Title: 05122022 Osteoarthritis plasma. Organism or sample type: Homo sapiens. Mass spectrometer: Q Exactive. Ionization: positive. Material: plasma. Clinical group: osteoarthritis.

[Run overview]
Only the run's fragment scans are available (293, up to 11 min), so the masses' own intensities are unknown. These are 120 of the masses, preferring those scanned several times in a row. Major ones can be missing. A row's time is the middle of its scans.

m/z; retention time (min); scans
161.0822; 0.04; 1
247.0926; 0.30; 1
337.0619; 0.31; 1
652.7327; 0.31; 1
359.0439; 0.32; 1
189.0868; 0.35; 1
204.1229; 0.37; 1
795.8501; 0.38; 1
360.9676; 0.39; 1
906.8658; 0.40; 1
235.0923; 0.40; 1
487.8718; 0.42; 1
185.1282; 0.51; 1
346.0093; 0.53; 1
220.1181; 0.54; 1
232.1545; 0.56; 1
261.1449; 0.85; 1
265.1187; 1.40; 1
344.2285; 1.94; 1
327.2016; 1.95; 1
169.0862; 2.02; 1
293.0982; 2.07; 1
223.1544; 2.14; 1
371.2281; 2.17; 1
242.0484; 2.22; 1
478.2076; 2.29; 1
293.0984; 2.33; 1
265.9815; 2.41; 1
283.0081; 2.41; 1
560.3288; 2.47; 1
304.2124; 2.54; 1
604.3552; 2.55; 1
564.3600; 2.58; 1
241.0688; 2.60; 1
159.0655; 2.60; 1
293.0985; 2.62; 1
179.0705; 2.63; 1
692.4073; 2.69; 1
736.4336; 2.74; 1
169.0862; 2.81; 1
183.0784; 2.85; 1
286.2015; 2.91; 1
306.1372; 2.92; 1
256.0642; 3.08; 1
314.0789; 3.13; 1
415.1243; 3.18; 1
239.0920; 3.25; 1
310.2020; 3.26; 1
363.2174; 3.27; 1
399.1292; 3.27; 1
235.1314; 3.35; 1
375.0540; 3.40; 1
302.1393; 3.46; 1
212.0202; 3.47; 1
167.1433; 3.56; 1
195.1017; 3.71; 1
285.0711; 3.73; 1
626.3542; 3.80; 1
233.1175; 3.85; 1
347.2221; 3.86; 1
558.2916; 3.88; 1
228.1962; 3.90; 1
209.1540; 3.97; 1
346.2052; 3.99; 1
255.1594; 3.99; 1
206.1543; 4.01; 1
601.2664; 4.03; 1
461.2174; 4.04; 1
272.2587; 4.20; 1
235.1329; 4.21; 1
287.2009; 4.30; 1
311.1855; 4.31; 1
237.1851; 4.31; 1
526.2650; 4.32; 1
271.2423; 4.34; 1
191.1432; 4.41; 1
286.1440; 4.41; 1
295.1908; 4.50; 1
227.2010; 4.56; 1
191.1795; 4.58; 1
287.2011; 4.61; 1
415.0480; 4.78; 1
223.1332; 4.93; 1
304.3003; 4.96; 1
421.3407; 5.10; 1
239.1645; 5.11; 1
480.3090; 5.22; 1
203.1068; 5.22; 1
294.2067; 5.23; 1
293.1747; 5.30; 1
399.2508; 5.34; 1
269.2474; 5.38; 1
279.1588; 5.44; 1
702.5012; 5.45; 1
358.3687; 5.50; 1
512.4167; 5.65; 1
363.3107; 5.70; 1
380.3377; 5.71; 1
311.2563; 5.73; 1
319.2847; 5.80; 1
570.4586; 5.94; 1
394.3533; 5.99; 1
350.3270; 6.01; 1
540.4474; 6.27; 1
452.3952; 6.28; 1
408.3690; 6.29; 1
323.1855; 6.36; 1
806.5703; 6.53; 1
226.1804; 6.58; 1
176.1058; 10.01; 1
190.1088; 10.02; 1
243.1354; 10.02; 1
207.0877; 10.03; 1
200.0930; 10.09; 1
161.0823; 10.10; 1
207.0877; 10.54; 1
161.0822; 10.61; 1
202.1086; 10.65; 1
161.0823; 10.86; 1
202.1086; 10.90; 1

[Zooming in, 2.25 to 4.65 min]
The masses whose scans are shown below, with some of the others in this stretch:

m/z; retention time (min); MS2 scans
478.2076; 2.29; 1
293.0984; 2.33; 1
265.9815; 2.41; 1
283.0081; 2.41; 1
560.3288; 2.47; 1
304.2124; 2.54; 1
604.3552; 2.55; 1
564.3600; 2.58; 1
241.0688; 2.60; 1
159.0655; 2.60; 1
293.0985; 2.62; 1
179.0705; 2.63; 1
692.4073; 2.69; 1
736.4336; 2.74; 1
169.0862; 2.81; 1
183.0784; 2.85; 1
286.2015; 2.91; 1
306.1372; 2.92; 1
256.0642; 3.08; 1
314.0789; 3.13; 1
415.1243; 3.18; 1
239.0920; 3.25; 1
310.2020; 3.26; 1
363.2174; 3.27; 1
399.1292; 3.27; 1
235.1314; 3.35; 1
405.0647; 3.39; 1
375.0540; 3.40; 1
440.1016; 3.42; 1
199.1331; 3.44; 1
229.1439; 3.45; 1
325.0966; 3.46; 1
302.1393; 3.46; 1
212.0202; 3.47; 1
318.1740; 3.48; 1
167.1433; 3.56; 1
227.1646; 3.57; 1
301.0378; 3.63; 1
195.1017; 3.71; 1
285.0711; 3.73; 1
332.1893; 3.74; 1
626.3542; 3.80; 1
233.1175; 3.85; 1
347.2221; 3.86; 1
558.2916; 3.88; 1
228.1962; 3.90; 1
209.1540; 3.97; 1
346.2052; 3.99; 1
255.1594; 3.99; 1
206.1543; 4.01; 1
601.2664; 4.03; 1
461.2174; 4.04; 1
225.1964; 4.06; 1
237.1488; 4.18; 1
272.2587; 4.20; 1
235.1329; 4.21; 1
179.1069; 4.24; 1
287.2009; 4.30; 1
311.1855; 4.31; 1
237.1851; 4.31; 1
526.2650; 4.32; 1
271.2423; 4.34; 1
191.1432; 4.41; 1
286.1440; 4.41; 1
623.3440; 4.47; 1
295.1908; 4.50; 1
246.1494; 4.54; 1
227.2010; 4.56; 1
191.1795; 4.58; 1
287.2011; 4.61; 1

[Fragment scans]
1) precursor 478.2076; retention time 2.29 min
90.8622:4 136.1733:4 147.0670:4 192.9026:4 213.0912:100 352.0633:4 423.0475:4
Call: Formula candidates: C24H32NO9+ 0.18. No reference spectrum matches.

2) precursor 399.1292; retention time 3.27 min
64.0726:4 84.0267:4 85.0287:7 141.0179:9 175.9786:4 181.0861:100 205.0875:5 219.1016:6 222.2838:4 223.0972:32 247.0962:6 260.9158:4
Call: Composition C18H23O10+; not identified further. Estimated probability 0.98.
Peaks: m/z 85.0287 C4H5O2+; m/z 141.0179 C6H5O4+; m/z 181.0861 C10H13O3+; m/z 219.1016 C13H15O3+; m/z 223.0972 C12H15O4+; m/z 247.0962 C14H15O4+

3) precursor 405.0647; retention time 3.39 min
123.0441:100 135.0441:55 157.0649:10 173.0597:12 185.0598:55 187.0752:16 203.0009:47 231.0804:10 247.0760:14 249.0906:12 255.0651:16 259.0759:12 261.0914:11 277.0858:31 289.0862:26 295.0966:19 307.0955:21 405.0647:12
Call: Formula candidates: C19H17O8S+ 0.56. The first would be C19H16O8S as [M+H]+. Assuming C19H17O8S+: assigned product ions: 295.0966 C18H15O4+, 277.0858 C18H13O3+, 261.0914 C18H13O2+, 259.0759 C18H11O2+, 255.0651 C15H11O4+, 249.0906 C17H13O2+, 247.0760 C17H11O2+, 231.0804 C17H11O+, 203.0009 C7H7O5S+, 187.0752 C12H11O2+, 185.0598 C12H9O2+, 173.0597 C11H9O2+, 157.0649 C11H9O+, 135.0441 C8H7O2+, 123.0441 C7H7O2+. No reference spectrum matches.

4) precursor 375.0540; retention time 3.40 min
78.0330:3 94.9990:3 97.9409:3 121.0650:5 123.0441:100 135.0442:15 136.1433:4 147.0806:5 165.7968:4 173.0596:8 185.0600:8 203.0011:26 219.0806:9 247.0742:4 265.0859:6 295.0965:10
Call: Ion C18H15O7S+; neutral C18H14O7S, RDBE 12; structure open.
Peaks: m/z 121.0650 C8H9O+; m/z 123.0441 C7H7O2+; m/z 135.0442 C8H7O2+; m/z 147.0806 C10H11O+; m/z 173.0596 C11H9O2+; m/z 185.0600 C12H9O2+; m/z 203.0011 C7H7O5S+; m/z 219.0806 C16H11O+; m/z 265.0859 C17H13O3+; m/z 295.0965 C18H15O4+ loss of SO3

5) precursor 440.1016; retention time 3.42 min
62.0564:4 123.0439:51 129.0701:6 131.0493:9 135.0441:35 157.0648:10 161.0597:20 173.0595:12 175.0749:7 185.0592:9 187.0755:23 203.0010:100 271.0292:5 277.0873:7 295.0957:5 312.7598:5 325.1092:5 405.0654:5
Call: C19H22NO9S+; most likely C19H18O9S as [M+NH4]+. No structure assigned. Estimated probability 0.98. Likely class: Furanoid lignans.
Peaks: m/z 123.0439 C7H7O2+; m/z 129.0701 C10H9+; m/z 131.0493 C9H7O+; m/z 135.0441 C8H7O2+; m/z 157.0648 C11H9O+; m/z 161.0597 C10H9O2+; m/z 173.0595 C11H9O2+; m/z 175.0749 C11H11O2+; m/z 185.0592 C12H9O2+; m/z 187.0755 C12H11O2+; m/z 203.0010 C7H7O5S+; m/z 405.0654 C19H17O8S+ loss of H2O + NH3
Structure candidates for C19H18O9S [M+NH4]+, most likely first: 6% O=S(=O)(O)Oc1ccc(C2OCC3C(c4ccc5c(c4)OCO5)OCC23)cc1O (in silico); 5% O=S(=O)(O)Oc1cc(C2OCC3C(c4ccc5c(c4)OCO5)OCC23)ccc1O (in silico); 89% other

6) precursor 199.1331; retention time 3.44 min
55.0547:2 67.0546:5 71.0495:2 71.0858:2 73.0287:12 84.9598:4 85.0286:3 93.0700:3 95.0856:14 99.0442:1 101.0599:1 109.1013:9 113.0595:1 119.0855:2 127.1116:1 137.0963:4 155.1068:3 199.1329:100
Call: Composition C11H19O3+; not identified further. Estimated probability 0.99.
Peaks: m/z 55.0547 C4H7+; m/z 67.0546 C5H7+; m/z 71.0495 C4H7O+; m/z 71.0858 C5H11+; m/z 73.0287 C3H5O2+; m/z 85.0286 C4H5O2+; m/z 93.0700 C7H9+; m/z 95.0856 C7H11+; m/z 99.0442 C5H7O2+; m/z 101.0599 C5H9O2+ loss of C6H10O; m/z 109.1013 C8H13+ loss of C3H6O3; m/z 113.0595 C6H9O2+ loss of C5H10O; m/z 119.0855 C9H11+; m/z 127.1116 C8H15O+ loss of C3H4O2; m/z 137.0963 C9H13O+ loss of C2H6O2; m/z 155.1068 C9H15O2+ loss of C2H4O; m/z 199.1329 precursor

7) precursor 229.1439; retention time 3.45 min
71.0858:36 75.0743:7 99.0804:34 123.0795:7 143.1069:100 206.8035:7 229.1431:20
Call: Best ion formula, uncertain: C12H21O4+. Estimated probability 0.73.
Peaks: m/z 71.0858 C5H11+; m/z 99.0804 C6H11O+; m/z 143.1069 C8H15O2+ loss of C4H6O2; m/z 229.1431 precursor

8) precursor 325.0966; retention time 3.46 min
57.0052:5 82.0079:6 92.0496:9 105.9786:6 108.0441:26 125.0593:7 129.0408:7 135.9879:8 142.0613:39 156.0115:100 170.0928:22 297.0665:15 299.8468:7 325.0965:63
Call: C13H17N4O4S+; most likely C13H16N4O4S as [M+H]+. No structure assigned. Estimated probability 0.98. Likely class: Benzene and substituted derivatives.
Peaks: m/z 92.0496 C6H6N+; m/z 108.0441 C6H6NO+; m/z 125.0593 C7H9O2+; m/z 142.0613 C5H8N3O2+; m/z 156.0115 C6H6NO2S+; m/z 170.0928 C7H12N3O2+; m/z 297.0665 C11H13N4O4S+ loss of C2H4; m/z 325.0965 precursor
Structure candidates for C13H16N4O4S [M+H]+, most likely first: 9% CCOc1nc(NS(=O)(=O)c2ccc(N)cc2)cc(OC)n1 (in silico); 5% CCOc1cc(NS(=O)(=O)c2ccc(N)cc2)nc(OC)n1 (in silico); 3% CCOc1cc(OC)nc(NS(=O)(=O)c2ccc(N)cc2)n1 (in silico); 83% other

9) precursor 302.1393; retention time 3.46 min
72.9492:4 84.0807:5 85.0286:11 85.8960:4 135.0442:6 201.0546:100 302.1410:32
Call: Composition C17H20NO4+; not identified further. Estimated probability 1.00. Likely class: Benzodioxoles.
Peaks: m/z 84.0807 C5H10N+; m/z 85.0286 C4H5O2+; m/z 135.0442 C8H7O2+; m/z 201.0546 C12H9O3+; m/z 302.1410 precursor

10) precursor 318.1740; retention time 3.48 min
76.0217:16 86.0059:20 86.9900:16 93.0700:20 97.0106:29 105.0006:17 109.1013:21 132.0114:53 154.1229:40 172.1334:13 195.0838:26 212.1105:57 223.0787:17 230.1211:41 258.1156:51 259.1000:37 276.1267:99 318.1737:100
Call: C15H28NO4S+; most likely C15H27NO4S as [M+H]+. No structure assigned. Estimated probability 0.79. Likely class: Carboxylic acids and derivatives.
Peaks: m/z 76.0217 C2H6NS+; m/z 86.0059 C3H4NS+; m/z 86.9900 C3H3OS+; m/z 93.0700 C7H9+; m/z 97.0106 C5H5S+; m/z 105.0006 C3H5O2S+; m/z 109.1013 C8H13+; m/z 132.0114 C4H6NO2S+; m/z 154.1229 C9H16NO+; m/z 172.1334 C9H18NO2+; m/z 212.1105 C11H18NOS+; m/z 223.0787 C12H15O2S+; m/z 230.1211 C11H20NO2S+ loss of C4H8O2; m/z 258.1156 C12H20NO3S+ loss of C3H8O; m/z 259.1000 C12H19O4S+ loss of C3H9N; m/z 276.1267 C12H22NO4S+ loss of C3H6; m/z 318.1737 precursor
Structure candidates for C15H27NO4S [M+H]+, most likely first: 11% CC(C)OC(=O)CCCCCCCC1NC(C(=O)O)CS1 (in silico); 89% other

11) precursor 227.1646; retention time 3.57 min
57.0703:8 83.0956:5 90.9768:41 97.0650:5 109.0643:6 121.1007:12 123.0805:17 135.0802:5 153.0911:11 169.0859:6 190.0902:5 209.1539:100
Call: C13H23O3+; most likely C13H22O3 as [M+H]+. No structure assigned. Estimated probability 0.94.
Peaks: m/z 57.0703 C4H9+; m/z 97.0650 C6H9O+; m/z 109.0643 C7H9O+; m/z 121.1007 C9H13+; m/z 123.0805 C8H11O+; m/z 153.0911 C9H13O2+ loss of C4H10O; m/z 169.0859 C9H13O3+ loss of C4H10; m/z 209.1539 C13H21O2+ loss of H2O

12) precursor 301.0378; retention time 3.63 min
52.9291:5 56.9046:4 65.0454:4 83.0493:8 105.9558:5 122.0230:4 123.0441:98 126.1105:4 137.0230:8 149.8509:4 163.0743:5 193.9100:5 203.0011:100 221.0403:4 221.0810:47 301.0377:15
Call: Precursor loses SO3 to 221.0810. Formula candidates: C12H13O7S+ 0.88. The first would be C12H12O7S as [M+H]+. Assuming C12H13O7S+: assigned ions: 221.0810 C12H13O4+, 203.0011 C7H7O5S+, 137.0230 C7H5O3+, 123.0441 C7H7O2+, 83.0493 C5H7O+. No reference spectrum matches.

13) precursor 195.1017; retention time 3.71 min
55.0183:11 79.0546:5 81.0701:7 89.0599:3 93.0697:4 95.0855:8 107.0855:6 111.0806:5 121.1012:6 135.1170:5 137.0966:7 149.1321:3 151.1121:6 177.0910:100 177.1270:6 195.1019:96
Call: C11H15O3+; most likely C11H14O3 as [M+H]+. No structure assigned. Estimated probability 0.88.
Peaks: m/z 55.0183 C3H3O+; m/z 79.0546 C6H7+; m/z 81.0701 C6H9+; m/z 95.0855 C7H11+; m/z 107.0855 C8H11+ loss of C3H4O3; m/z 111.0806 C7H11O+ loss of C4H4O2; m/z 121.1012 C9H13+ loss of C2H2O3; m/z 137.0966 C9H13O+ loss of C2H2O2; m/z 151.1121 C10H15O+ loss of CO2; m/z 177.0910 C11H13O2+ loss of H2O; m/z 195.1019 precursor

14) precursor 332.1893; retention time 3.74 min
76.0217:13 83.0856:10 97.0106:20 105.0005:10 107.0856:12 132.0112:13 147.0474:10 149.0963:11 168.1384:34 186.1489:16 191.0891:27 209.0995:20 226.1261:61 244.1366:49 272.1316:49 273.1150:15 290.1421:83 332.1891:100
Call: C16H30NO4S+; most likely C16H29NO4S as [M+H]+. No structure assigned. Estimated probability 0.75.
Peaks: m/z 76.0217 C2H6NS+; m/z 83.0856 C6H11+; m/z 97.0106 C5H5S+; m/z 105.0005 C3H5O2S+; m/z 107.0856 C8H11+; m/z 132.0112 C4H6NO2S+; m/z 147.0474 C6H11O2S+; m/z 149.0963 C10H13O+; m/z 168.1384 C10H18NO+; m/z 186.1489 C10H20NO2+; m/z 226.1261 C12H20NOS+; m/z 244.1366 C12H22NO2S+ loss of C4H8O2; m/z 272.1316 C13H22NO3S+ loss of C3H8O; m/z 273.1150 C13H21O4S+ loss of C3H9N; m/z 290.1421 C13H24NO4S+ loss of C3H6; m/z 332.1891 precursor
Structure candidates for C16H29NO4S [M+H]+, most likely first: 11% CC(C)OC(=O)C1CSC(CCCCCCCCC(=O)O)N1 (in silico); 89% other

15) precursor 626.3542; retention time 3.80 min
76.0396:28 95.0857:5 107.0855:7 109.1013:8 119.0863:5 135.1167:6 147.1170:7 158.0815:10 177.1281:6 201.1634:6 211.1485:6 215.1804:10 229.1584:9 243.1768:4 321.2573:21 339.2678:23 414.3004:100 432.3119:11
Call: C32H52NO11+; most likely C32H51NO11 as [M+H]+. No structure assigned. Estimated probability 0.95. Likely class: Steroids and steroid derivatives.
Peaks: m/z 76.0396 C2H6NO2+; m/z 95.0857 C7H11+; m/z 107.0855 C8H11+; m/z 109.1013 C8H13+; m/z 119.0863 C9H11+; m/z 135.1167 C10H15+; m/z 147.1170 C11H15+; m/z 158.0815 C7H12NO3+; m/z 177.1281 C12H17O+; m/z 201.1634 C15H21+; m/z 211.1485 C16H19+; m/z 215.1804 C16H23+; m/z 229.1584 C16H21O+; m/z 321.2573 C24H33+; m/z 339.2678 C24H35O+; m/z 414.3004 C26H40NO3+; m/z 432.3119 C26H42NO4+
Structure candidates for C32H51NO11 [M+H]+, most likely first: 17% Glycochenodeoxycholic acid 3-glucuronide, CC(CCC(=O)NCC(=O)O)C1CCC2C3C(O)CC4CC(OC5OC(C(=O)O)C(O)C(O)C5O)CCC4(C)C3CCC12C; 12% CC(CCC(=O)NCC(=O)O)C1CCC2C3CCC4CC(OC5OC(C(=O)O)C(O)C(O)C5O)CCC4(C)C3CC(O)C12C (in silico); 71% other

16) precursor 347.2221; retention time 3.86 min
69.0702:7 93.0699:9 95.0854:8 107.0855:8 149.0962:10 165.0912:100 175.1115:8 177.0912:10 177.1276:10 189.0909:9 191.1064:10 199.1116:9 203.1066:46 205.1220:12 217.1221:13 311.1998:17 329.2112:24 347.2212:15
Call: Composition C21H31O4+; not identified further. Estimated probability 1.00.
Peaks: m/z 69.0702 C5H9+; m/z 93.0699 C7H9+; m/z 95.0854 C7H11+; m/z 107.0855 C8H11+; m/z 149.0962 C10H13O+; m/z 165.0912 C10H13O2+; m/z 175.1115 C12H15O+; m/z 177.0912 C11H13O2+; m/z 177.1276 C12H17O+; m/z 189.0909 C12H13O2+; m/z 191.1064 C12H15O2+; m/z 199.1116 C14H15O+; m/z 203.1066 C13H15O2+; m/z 205.1220 C13H17O2+; m/z 217.1221 C14H17O2+; m/z 329.2112 C21H29O3+ loss of H2O; m/z 347.2212 precursor

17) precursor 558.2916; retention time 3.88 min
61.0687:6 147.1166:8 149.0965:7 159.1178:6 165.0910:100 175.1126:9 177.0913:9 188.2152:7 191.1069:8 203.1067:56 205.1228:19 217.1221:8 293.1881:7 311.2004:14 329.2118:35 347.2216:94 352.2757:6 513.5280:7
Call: C27H44NO11+; most likely C27H40O11 as [M+NH4]+. No structure assigned. Estimated probability 0.93.
Peaks: m/z 147.1166 C11H15+; m/z 149.0965 C10H13O+; m/z 159.1178 C12H15+; m/z 165.0910 C10H13O2+; m/z 175.1126 C12H15O+; m/z 177.0913 C11H13O2+; m/z 191.1069 C12H15O2+; m/z 203.1067 C13H15O2+; m/z 205.1228 C13H17O2+; m/z 217.1221 C14H17O2+; m/z 329.2118 C21H29O3+; m/z 347.2216 C21H31O4+

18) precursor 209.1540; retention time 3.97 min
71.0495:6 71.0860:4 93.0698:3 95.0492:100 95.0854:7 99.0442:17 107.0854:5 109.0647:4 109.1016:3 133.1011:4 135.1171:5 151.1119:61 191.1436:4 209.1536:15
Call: Composition C13H21O2+; not identified further. Estimated probability 1.00.
Peaks: m/z 71.0495 C4H7O+; m/z 71.0860 C5H11+; m/z 95.0492 C6H7O+; m/z 95.0854 C7H11+; m/z 99.0442 C5H7O2+; m/z 107.0854 C8H11+; m/z 135.1171 C10H15+ loss of C3H6O2; m/z 151.1119 C10H15O+ loss of C3H6O; m/z 209.1536 precursor

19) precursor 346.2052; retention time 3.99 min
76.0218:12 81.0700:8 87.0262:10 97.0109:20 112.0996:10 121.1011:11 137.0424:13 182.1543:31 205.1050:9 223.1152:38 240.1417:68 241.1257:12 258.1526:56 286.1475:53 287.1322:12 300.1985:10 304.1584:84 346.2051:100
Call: Formula C17H31NO4S ([M+H]+), rings plus double bonds: 3. No structure assigned.
Peaks: m/z 76.0218 C2H6NS+; m/z 81.0700 C6H9+; m/z 87.0262 C4H7S+; m/z 97.0109 C5H5S+; m/z 121.1011 C9H13+; m/z 137.0424 C8H9S+; m/z 182.1543 C11H20NO+; m/z 240.1417 C13H22NOS+; m/z 241.1257 C13H21O2S+; m/z 258.1526 C13H24NO2S+ loss of C4H8O2; m/z 286.1475 C14H24NO3S+ loss of C3H8O; m/z 287.1322 C14H23O4S+ loss of C3H9N; m/z 300.1985 C16H30NO2S+ loss of CH2O2; m/z 304.1584 C14H26NO4S+ loss of C3H6; m/z 346.2051 precursor

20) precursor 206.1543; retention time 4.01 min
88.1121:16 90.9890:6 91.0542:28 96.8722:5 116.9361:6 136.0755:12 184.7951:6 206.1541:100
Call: C13H20NO+; most likely C13H19NO as [M+H]+. No structure assigned. Estimated probability 0.96. Likely class: Benzene and substituted derivatives.
Peaks: m/z 88.1121 C5H14N+; m/z 91.0542 C7H7+; m/z 136.0755 C8H10NO+ loss of C5H10; m/z 206.1541 precursor
Structure candidates for C13H19NO [M+H]+, most likely first: 9% N-pentyl-2-phenylacetamide, CCCCCNC(=O)Cc1ccccc1; 7% N-(2-methylbutyl)-2-phenylacetamide, CCC(C)CNC(=O)Cc1ccccc1; 84% other

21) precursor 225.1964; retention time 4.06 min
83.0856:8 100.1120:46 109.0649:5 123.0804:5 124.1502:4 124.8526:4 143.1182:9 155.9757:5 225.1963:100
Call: Best structure, with high confidence: Dicyclohexylurea, O=C(NC1CCCCC1)NC1CCCCC1 (C13H24N2O, [M+H]+). Estimated probability 0.95. Likely class: Organic carbonic acids and derivatives.
Peaks: m/z 83.0856 C6H11+; m/z 100.1120 C6H14N+; m/z 109.0649 C7H9O+; m/z 123.0804 C8H11O+; m/z 143.1182 C7H15N2O+ loss of C6H10; m/z 225.1963 precursor
Structure candidates for C13H24N2O [M+H]+, most likely first: 95% Dicyclohexylurea, O=C(NC1CCCCC1)NC1CCCCC1; 5% other

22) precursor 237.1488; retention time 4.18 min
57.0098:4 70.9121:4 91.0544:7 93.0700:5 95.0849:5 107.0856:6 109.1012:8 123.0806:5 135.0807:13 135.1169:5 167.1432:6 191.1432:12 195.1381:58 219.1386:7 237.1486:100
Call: Composition C14H21O3+; not identified further. Estimated probability 1.00.
Peaks: m/z 91.0544 C7H7+; m/z 93.0700 C7H9+; m/z 95.0849 C7H11+; m/z 107.0856 C8H11+; m/z 109.1012 C8H13+; m/z 123.0806 C8H11O+; m/z 135.0807 C9H11O+; m/z 135.1169 C10H15+; m/z 167.1432 C11H19O+ loss of C3H2O2; m/z 191.1432 C13H19O+ loss of CH2O2; m/z 195.1381 C12H19O2+ loss of C2H2O; m/z 219.1386 C14H19O2+ loss of H2O; m/z 237.1486 precursor

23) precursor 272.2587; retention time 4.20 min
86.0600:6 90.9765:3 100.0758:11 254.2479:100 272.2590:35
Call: C16H34NO2+; most likely C16H33NO2 as [M+H]+. No structure assigned. Estimated probability 0.80.
Peaks: m/z 86.0600 C4H8NO+; m/z 100.0758 C5H10NO+; m/z 254.2479 C16H32NO+ loss of H2O; m/z 272.2590 precursor
Structure candidates for C16H33NO2 [M+H]+, most likely first: 11% CCCCCCCCCCCCN1CCOC(O)C1 (in silico); 89% other

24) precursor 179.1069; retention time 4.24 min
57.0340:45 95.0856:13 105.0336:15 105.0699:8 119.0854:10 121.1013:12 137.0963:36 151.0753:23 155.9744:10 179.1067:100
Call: Composition C11H15O2+; not identified further. Estimated probability 1.00.
Peaks: m/z 57.0340 C3H5O+; m/z 95.0856 C7H11+ loss of C4H4O2; m/z 105.0336 C7H5O+ loss of C4H10O; m/z 105.0699 C8H9+ loss of C3H6O2; m/z 119.0854 C9H11+ loss of C2H4O2; m/z 121.1013 C9H13+ loss of C2H2O2; m/z 137.0963 C9H13O+ loss of C2H2O; m/z 151.0753 C9H11O2+ loss of C2H4; m/z 179.1067 precursor

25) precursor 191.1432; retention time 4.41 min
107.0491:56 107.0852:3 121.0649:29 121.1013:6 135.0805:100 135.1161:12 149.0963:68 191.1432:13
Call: Composition C13H19O+; not identified further. Estimated probability 1.00.
Peaks: m/z 107.0491 C7H7O+ loss of C6H12; m/z 121.0649 C8H9O+ loss of C5H10; m/z 121.1013 C9H13+ loss of C4H6O; m/z 135.0805 C9H11O+ loss of C4H8; m/z 135.1161 C10H15+ loss of C3H4O; m/z 149.0963 C10H13O+ loss of C3H6; m/z 191.1432 precursor

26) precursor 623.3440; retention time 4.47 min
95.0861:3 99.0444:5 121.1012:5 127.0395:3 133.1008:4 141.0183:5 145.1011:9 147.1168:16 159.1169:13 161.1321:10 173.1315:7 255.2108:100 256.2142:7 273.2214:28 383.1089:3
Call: C33H51O11+; most likely C33H50O11 as [M+H]+. No structure assigned. Estimated probability 0.93. Likely class: Steroids and steroid derivatives.
Peaks: m/z 99.0444 C5H7O2+; m/z 121.1012 C9H13+; m/z 133.1008 C10H13+; m/z 141.0183 C6H5O4+; m/z 145.1011 C11H13+; m/z 147.1168 C11H15+; m/z 159.1169 C12H15+; m/z 161.1321 C12H17+; m/z 255.2108 C19H27+; m/z 273.2214 C19H29O+
Structure candidates for C33H50O11 [M+H]+, most likely first: 14% CC1C2C(CC3C4CCC5CC(OC6OC(C(=O)O)C(O)C(O)C6O)CCC5(C)C4CCC32C)OC12CCC(C(=O)O)CO2 (in silico); 86% other

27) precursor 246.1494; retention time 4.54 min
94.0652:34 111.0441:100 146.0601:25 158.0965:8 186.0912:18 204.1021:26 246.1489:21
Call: C15H20NO2+; most likely C15H19NO2 as [M+H]+. No structure assigned. Estimated probability 0.82.
Peaks: m/z 94.0652 C6H8N+; m/z 111.0441 C6H7O2+; m/z 146.0601 C9H8NO+; m/z 158.0965 C11H12N+ loss of C4H8O2; m/z 186.0912 C12H12NO+ loss of C3H8O; m/z 204.1021 C12H14NO2+ loss of C3H6; m/z 246.1489 precursor

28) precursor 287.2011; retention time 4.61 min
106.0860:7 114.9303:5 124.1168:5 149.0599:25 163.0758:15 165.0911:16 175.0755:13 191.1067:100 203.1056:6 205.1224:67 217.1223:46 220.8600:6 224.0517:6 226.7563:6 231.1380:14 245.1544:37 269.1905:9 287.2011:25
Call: Composition C19H27O2+; not identified further. Estimated probability 0.99. Likely class: Prenol lipids.
Peaks: m/z 149.0599 C9H9O2+; m/z 163.0758 C10H11O2+; m/z 165.0911 C10H13O2+; m/z 175.0755 C11H11O2+; m/z 191.1067 C12H15O2+ loss of C7H12; m/z 205.1224 C13H17O2+ loss of C6H10; m/z 217.1223 C14H17O2+ loss of C5H10; m/z 231.1380 C15H19O2+ loss of C4H8; m/z 245.1544 C16H21O2+ loss of C3H6; m/z 269.1905 C19H25O+ loss of H2O; m/z 287.2011 precursor

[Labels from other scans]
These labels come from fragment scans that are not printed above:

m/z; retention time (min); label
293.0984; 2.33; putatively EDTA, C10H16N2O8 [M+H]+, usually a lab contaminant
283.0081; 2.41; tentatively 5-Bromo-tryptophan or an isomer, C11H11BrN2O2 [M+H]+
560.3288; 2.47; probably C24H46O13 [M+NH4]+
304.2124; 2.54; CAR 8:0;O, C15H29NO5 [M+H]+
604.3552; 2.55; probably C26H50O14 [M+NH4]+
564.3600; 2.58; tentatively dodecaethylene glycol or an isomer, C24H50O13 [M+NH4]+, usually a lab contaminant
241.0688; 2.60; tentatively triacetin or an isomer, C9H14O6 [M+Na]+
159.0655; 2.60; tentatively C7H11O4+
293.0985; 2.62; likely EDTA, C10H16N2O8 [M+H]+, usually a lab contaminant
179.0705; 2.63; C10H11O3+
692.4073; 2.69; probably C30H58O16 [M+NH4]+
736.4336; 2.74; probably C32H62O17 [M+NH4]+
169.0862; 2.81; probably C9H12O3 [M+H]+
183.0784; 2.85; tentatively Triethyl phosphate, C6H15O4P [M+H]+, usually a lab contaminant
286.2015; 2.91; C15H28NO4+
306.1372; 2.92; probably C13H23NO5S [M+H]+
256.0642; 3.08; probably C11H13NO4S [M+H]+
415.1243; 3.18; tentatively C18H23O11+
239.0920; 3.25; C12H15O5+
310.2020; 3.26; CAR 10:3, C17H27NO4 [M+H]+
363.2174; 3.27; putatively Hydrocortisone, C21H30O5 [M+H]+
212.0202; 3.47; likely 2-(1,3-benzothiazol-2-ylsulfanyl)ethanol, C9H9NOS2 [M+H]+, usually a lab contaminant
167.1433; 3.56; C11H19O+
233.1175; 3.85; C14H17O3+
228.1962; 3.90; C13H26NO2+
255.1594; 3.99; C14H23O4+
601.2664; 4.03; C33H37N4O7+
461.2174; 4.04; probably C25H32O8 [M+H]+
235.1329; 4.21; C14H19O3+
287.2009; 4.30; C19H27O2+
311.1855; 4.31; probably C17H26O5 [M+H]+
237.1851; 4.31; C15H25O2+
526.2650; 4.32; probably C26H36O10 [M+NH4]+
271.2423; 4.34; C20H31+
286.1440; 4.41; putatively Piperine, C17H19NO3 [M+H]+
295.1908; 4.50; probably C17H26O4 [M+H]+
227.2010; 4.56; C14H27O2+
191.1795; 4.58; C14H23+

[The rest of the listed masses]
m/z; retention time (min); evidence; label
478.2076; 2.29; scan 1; unknown
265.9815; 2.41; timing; probably [M+H-NH3]+ of the molecule that gives 283.0081 (tentatively 5-Bromo-tryptophan or an isomer)
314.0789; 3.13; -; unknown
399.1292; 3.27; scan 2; C18H23O10+
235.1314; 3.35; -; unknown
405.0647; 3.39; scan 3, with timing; probably [M+H-H2O]+ of the molecule that gives 440.1016 (C19H18O9S)
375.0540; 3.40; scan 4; C18H15O7S+
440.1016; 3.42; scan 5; probably C19H18O9S [M+NH4]+
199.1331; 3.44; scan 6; C11H19O3+
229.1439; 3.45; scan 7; tentatively C12H21O4+
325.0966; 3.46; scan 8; probably C13H16N4O4S [M+H]+
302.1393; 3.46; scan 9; C17H20NO4+
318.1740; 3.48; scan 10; probably C15H27NO4S [M+H]+
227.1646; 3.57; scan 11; probably C13H22O3 [M+H]+
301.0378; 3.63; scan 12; unknown
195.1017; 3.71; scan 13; probably C11H14O3 [M+H]+
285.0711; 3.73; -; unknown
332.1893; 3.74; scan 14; probably C16H29NO4S [M+H]+
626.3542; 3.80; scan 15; probably C32H51NO11 [M+H]+
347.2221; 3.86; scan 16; C21H31O4+
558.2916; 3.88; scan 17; probably C27H40O11 [M+NH4]+
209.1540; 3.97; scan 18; C13H21O2+
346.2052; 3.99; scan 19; probably C17H31NO4S [M+H]+
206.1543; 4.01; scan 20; probably C13H19NO [M+H]+
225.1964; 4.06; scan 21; Dicyclohexylurea, C13H24N2O [M+H]+, usually a lab contaminant
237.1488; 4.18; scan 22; C14H21O3+
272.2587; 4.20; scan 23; probably C16H33NO2 [M+H]+
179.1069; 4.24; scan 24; C11H15O2+
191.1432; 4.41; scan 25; C13H19O+
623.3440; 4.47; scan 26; probably C33H50O11 [M+H]+
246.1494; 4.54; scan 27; probably C15H19NO2 [M+H]+
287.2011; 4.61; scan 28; C19H27O2+

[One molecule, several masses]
- At 2.41 min, 2 masses probably come from one molecule, tentatively 5-Bromo-tryptophan or an isomer (C11H11BrN2O2): 283.0081 [M+H]+ and 265.9815 [M+H-NH3]+.
- At 3.42 min, 2 masses probably come from one molecule, C19H18O9S: 440.1016 [M+NH4]+ and 405.0647 [M+H-H2O]+.